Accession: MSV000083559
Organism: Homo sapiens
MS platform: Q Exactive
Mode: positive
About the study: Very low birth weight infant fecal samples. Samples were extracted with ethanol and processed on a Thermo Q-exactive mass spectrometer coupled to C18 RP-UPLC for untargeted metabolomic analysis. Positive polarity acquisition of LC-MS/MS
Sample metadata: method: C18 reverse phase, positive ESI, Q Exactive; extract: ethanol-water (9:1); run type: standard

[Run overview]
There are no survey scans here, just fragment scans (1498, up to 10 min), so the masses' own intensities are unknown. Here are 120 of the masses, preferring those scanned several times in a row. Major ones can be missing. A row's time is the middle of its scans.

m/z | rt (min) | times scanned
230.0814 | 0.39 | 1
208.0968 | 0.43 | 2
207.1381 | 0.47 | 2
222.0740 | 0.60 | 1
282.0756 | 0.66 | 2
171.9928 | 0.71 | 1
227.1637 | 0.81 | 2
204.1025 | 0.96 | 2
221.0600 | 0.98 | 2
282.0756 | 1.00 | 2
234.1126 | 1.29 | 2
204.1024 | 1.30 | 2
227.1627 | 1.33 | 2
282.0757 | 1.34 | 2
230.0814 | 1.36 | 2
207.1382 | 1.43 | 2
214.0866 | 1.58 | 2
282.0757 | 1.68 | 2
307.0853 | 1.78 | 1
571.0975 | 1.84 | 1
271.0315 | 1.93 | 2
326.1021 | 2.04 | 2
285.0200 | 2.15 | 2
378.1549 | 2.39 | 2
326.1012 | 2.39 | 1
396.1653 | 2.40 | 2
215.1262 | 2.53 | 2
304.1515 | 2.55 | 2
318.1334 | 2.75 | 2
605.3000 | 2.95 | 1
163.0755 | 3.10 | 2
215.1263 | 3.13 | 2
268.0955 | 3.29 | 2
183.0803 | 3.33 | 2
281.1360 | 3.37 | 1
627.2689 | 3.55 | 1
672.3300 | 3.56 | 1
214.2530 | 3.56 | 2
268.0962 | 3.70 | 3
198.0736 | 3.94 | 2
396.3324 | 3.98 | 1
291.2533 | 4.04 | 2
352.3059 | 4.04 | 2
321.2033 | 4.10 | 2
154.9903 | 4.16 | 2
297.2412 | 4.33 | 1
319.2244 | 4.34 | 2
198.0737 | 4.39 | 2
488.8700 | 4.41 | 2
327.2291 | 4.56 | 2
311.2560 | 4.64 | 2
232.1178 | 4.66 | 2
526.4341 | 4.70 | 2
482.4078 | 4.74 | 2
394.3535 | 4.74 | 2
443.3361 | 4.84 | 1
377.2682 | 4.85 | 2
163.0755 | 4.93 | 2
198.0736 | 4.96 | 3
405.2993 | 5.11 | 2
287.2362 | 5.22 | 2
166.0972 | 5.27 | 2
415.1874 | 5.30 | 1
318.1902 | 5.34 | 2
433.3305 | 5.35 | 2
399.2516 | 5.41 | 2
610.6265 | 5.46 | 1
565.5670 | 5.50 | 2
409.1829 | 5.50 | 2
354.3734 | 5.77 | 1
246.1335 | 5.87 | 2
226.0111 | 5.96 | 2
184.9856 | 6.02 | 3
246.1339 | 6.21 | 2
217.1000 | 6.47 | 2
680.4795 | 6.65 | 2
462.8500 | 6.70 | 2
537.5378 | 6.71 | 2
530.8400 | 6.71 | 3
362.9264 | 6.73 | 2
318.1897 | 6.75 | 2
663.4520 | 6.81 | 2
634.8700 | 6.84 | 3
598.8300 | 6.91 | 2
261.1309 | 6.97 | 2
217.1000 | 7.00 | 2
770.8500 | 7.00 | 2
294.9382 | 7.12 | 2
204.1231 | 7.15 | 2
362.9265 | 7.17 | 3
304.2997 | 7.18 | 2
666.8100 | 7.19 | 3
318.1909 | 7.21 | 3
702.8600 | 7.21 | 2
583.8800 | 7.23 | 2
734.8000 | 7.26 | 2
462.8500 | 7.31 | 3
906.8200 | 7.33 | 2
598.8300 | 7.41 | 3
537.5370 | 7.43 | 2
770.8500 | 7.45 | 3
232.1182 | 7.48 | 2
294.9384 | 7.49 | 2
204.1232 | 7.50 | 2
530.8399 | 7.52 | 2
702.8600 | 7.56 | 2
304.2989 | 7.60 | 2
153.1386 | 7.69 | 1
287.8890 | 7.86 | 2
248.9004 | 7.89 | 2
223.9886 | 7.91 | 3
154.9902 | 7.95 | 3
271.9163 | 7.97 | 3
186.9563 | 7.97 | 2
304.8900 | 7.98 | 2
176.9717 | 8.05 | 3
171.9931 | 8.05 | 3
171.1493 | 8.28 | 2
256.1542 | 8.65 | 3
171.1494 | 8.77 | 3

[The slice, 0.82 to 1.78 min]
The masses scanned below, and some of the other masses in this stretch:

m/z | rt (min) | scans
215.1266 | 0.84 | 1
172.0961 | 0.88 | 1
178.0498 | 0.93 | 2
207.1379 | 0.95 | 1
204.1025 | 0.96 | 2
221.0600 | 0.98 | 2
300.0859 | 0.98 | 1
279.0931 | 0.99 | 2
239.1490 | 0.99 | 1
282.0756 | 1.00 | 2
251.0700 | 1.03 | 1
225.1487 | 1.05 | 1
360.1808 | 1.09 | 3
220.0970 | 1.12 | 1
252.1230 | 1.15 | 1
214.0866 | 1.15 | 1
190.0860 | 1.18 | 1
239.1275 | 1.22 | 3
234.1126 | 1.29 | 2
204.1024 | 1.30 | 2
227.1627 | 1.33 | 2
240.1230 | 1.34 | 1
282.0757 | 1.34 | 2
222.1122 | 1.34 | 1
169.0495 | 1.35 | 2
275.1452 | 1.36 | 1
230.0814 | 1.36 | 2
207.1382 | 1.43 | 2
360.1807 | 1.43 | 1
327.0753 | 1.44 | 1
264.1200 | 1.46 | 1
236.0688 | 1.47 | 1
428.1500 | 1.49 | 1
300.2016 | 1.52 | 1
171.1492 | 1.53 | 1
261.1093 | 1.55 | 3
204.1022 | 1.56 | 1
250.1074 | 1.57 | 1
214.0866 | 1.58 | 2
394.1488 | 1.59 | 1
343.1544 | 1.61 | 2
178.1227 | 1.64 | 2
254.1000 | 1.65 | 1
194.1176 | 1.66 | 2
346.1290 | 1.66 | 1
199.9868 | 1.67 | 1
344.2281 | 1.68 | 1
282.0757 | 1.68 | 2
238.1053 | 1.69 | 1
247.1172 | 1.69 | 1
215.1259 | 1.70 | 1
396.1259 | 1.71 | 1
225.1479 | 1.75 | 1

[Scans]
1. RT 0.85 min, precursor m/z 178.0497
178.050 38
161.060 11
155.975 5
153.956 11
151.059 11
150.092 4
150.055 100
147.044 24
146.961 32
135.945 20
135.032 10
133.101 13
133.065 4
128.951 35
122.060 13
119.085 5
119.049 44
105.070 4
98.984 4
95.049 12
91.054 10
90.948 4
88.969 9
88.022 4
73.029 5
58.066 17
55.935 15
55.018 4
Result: Ion formula probably C9H8NO3+.

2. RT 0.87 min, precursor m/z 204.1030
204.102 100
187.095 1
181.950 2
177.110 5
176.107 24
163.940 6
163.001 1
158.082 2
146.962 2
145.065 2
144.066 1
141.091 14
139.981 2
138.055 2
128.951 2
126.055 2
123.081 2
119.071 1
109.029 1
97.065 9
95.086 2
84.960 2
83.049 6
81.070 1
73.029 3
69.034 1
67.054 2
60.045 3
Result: Ion formula probably C12H14NO2+. (p = 0.78)

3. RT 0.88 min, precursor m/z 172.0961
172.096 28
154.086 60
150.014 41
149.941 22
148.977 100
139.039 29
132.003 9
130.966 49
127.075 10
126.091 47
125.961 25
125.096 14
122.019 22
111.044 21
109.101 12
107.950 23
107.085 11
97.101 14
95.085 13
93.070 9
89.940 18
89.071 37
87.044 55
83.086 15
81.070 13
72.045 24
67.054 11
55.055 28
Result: Likely formula C8H13NO3 ([M+H]+, ion C8H14NO3+).

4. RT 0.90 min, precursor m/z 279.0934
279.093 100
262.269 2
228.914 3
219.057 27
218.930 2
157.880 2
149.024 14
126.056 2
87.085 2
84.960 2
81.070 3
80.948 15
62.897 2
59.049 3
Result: Ion formula C18H16OP+; adduct and structure open. This scan alone may not settle the call.

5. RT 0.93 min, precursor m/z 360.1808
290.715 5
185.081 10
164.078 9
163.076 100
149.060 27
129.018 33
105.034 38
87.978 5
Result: Likely formula C20H22O5 ([M+NH4]+, ion C20H26NO5+). (p = 0.95)

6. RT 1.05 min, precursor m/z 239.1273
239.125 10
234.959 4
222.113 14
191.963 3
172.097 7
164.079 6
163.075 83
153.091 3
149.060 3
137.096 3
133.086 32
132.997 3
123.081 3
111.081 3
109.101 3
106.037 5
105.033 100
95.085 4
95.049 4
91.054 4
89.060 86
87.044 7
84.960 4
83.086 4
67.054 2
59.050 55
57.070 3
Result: Likely formula C13H18O4 ([M+H]+, ion C13H19O4+). (p = 0.94).
Ranked candidates for C13H18O4 [M+H]+:
  2-[2-(2-methoxyethoxy)ethoxy]-1-phenylethanone, COCCOCCOCC(=O)c1ccccc1: 0.14
  1-(2-hydroxypropoxy)propan-2-yl benzoate, CC(O)COCC(C)OC(=O)c1ccccc1: 0.09
  not listed: 0.77

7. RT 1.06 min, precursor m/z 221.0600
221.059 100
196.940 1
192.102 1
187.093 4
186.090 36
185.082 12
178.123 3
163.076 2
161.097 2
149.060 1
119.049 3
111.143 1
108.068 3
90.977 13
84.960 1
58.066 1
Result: Likely formula C10H9ClN4 ([M+H]+, ion C10H10ClN4+). (p = 0.91).
Ranked candidates for C10H9ClN4 [M+H]+:
  4-N-(5-chloropyrimidin-2-yl)benzene-1,4-diamine, Nc1ccc(Nc2ncc(Cl)cn2)cc1: 0.27
  Nc1ccc(Nc2nccc(Cl)n2)cc1 (in silico): 0.12
  4-N-(6-chloropyridazin-3-yl)benzene-1,4-diamine, Nc1ccc(Nc2ccc(Cl)nn2)cc1: 0.03
  not listed: 0.58

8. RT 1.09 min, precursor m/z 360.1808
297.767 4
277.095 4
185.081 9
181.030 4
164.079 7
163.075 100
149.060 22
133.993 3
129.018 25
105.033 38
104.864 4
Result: Likely formula C20H22O5 ([M+NH4]+, ion C20H26NO5+). (p = 0.95)

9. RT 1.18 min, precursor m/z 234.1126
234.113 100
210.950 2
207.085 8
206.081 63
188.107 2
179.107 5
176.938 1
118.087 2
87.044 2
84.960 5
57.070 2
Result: Ion formula probably C13H16NO3+. (p = 0.60)

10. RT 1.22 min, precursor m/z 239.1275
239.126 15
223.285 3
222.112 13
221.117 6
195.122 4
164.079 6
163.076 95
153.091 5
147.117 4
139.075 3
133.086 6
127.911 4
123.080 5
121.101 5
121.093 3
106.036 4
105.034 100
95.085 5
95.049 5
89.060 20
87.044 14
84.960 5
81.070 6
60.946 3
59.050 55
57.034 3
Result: Likely formula C13H18O4 ([M+H]+, ion C13H19O4+). (p = 0.95).
Ranked candidates for C13H18O4 [M+H]+:
  2-[2-(2-methoxyethoxy)ethoxy]-1-phenylethanone, COCCOCCOCC(=O)c1ccccc1: 0.14
  1-(2-hydroxypropoxy)propan-2-yl benzoate, CC(O)COCC(C)OC(=O)c1ccccc1: 0.09
  not listed: 0.77

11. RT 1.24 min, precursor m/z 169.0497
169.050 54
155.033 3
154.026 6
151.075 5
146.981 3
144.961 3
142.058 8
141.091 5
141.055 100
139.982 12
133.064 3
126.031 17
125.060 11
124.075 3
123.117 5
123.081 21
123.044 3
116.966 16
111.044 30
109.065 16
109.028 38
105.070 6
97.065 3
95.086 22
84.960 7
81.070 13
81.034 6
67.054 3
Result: Likely formula C8H8O4 ([M+H]+, ion C8H9O4+). (p = 0.92).
Ranked candidates for C8H8O4 [M+H]+:
  2,6-Dimethoxyquinone, COC1=CC(=O)C=C(OC)C1=O: 0.16
  2,5-Dimethoxy-1,4-benzoquinone, COC1=CC(=O)C(OC)=CC1=O: 0.13
  3,5-dimethoxycyclohexa-3,5-diene-1,2-dione, COC1=CC(=O)C(=O)C(OC)=C1: 0.04
  4,5-dimethoxycyclohexa-3,5-diene-1,2-dione, COC1=CC(=O)C(=O)C=C1OC: 0.03
  not listed: 0.64

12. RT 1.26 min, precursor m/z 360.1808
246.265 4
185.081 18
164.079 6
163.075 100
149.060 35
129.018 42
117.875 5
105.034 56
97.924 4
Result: Likely formula C20H22O5 ([M+NH4]+, ion C20H26NO5+). (p = 0.95) Class: Benzene and substituted derivatives.

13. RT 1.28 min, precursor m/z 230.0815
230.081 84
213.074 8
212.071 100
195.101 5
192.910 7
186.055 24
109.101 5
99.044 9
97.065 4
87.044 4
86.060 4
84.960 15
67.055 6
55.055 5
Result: Likely formula C13H11NO3 ([M+H]+, ion C13H12NO3+). (p = 0.92)

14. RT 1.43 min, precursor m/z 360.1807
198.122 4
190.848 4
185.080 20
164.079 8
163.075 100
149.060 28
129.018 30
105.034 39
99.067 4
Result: Likely formula C20H22O5 ([M+NH4]+, ion C20H26NO5+). (p = 0.95)

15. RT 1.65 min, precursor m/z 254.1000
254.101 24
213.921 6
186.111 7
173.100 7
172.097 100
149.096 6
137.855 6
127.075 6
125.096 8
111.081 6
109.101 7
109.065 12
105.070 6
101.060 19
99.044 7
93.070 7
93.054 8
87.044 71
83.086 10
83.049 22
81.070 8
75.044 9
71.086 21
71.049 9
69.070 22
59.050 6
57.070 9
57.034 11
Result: Likely formula C10H17NO5 ([M+Na]+, ion C10H17NNaO5+). (p = 0.90) Class: Carboxylic acids and derivatives. This ion alone may not settle the call.

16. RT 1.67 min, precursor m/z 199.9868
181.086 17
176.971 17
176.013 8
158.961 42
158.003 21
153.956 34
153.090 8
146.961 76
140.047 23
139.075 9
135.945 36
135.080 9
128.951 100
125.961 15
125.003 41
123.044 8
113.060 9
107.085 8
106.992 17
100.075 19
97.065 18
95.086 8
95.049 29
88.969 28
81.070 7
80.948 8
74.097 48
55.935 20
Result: Probably not a sample metabolite as such: iron adduct ion, FeC5H8N2O3+. (p = 0.95)

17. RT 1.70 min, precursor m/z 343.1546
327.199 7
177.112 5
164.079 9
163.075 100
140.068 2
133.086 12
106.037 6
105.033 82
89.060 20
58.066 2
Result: [M+H]+ of C20H22O5; best candidate, uncertain: Di(propylene glycol) dibenzoate, CC(COCC(C)OC(=O)c1ccccc1)OC(=O)c1ccccc1. (p = 0.60). Class: Benzene and substituted derivatives.
Ranked candidates for C20H22O5 [M+H]+:
  Di(propylene glycol) dibenzoate, CC(COCC(C)OC(=O)c1ccccc1)OC(=O)c1ccccc1: 0.60
  2-(2-benzoyloxypropoxy)propyl benzoate, CC(COC(=O)c1ccccc1)OCC(C)OC(=O)c1ccccc1: 0.11
  3-(3-benzoyloxypropoxy)propyl benzoate, O=C(OCCCOCCCOC(=O)c1ccccc1)c1ccccc1: 0.10
  2-(1-benzoyloxypropan-2-yloxy)propyl benzoate, CC(COC(=O)c1ccccc1)OC(C)COC(=O)c1ccccc1: 0.09
  not listed: 0.10

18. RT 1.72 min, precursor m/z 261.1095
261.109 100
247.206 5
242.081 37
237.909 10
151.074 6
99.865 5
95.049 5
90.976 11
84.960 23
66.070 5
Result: Ion formula probably C13H18NaO4+. This ion alone may not settle the call.

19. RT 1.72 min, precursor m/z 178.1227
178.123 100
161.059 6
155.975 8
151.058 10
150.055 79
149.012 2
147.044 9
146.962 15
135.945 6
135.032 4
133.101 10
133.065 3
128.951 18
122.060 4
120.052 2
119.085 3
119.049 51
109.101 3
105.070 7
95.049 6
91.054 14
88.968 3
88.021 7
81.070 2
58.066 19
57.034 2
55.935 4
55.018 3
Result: Likely formula C11H15NO ([M+H]+, ion C11H16NO+).

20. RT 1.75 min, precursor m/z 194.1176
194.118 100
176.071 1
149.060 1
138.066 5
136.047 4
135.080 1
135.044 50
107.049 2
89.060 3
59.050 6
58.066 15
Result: Tentatively (4-carboxyphenyl)methyl-trimethylazanium, C[N+](C)(C)Cc1ccc(C(=O)O)cc1 or a related isomer (C11H16NO2, [M]+). (p = 0.52).
Ranked candidates for C11H16NO2 [M]+:
  (4-carboxyphenyl)methyl-trimethylazanium, C[N+](C)(C)Cc1ccc(C(=O)O)cc1: 0.39
  (3-carboxyphenyl)methyl-trimethylazanium, C[N+](C)(C)Cc1cccc(C(=O)O)c1: 0.06
  not listed: 0.55

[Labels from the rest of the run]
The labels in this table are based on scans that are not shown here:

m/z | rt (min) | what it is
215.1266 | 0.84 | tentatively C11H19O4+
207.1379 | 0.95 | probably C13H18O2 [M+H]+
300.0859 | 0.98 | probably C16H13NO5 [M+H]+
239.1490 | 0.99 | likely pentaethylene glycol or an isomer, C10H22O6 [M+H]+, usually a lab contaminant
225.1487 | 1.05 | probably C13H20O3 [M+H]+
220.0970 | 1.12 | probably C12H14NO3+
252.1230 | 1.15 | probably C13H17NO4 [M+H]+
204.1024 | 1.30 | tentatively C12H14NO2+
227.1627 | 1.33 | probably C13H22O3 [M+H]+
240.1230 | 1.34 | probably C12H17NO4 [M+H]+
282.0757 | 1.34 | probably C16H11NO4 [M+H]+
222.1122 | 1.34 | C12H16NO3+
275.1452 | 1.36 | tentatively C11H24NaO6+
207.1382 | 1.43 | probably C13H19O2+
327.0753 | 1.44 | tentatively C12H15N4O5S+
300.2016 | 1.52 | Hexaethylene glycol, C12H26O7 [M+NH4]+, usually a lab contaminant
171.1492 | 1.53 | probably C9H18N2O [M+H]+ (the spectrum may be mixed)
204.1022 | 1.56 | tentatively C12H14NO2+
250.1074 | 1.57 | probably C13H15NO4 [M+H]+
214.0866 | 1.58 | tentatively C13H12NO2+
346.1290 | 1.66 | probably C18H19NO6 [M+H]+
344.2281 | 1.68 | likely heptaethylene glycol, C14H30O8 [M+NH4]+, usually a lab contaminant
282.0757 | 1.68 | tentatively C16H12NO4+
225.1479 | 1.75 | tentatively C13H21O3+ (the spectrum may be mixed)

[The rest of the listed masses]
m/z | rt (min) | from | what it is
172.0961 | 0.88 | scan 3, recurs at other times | probably C8H13NO3 [M+H]+ (perhaps background, or a peak's tail)
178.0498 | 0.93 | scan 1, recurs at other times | tentatively C9H8NO3+ (perhaps background, or a peak's tail)
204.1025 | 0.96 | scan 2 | tentatively C12H14NO2+
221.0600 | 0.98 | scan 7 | probably C10H9ClN4 [M+H]+
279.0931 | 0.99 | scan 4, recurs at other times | probably C18H16OP+ (perhaps background, or a peak's tail)
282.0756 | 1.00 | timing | probably [M+H-H2O]+ of the molecule that gives 300.0859 (C16H13NO5)
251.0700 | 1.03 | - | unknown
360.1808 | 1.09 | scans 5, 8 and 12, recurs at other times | probably C20H22O5 [M+NH4]+ (perhaps background, or a peak's tail)
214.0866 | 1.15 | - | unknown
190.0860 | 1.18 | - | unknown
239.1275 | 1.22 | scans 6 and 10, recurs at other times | probably C13H18O4 [M+H]+ (perhaps background, or a peak's tail)
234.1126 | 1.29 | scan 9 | tentatively C13H16NO3+
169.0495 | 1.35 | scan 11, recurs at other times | probably C8H8O4 [M+H]+ (perhaps background, or a peak's tail)
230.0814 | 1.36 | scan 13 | probably C13H11NO3 [M+H]+
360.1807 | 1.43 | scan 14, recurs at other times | probably C20H22O5 [M+NH4]+ (perhaps background, or a peak's tail)
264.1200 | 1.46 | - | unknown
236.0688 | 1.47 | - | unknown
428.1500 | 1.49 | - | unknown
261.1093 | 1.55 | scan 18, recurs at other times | tentatively C13H18NaO4+ (perhaps background, or a peak's tail)
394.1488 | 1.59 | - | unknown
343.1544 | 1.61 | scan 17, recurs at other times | tentatively Di(propylene glycol) dibenzoate, C20H22O5 [M+H]+, usually a lab contaminant (perhaps background, or a peak's tail)
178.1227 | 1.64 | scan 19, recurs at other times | probably C11H15NO [M+H]+ (perhaps background, or a peak's tail)
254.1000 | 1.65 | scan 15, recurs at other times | probably C10H17NO5 [M+Na]+ (perhaps background, or a peak's tail)
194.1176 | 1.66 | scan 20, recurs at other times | tentatively (4-carboxyphenyl)methyl-trimethylazanium or an isomer, C11H16NO2 [M]+, usually a lab contaminant (perhaps background, or a peak's tail)
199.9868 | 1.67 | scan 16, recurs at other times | probably an iron adduct ion (perhaps background, or a peak's tail)
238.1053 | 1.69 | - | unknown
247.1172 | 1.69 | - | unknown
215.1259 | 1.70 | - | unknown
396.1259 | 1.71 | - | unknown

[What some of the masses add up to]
- At 0.98 min, 2 masses probably come from one molecule, C16H13NO5: 300.0859 [M+H]+ and 282.0756 [M+H-H2O]+.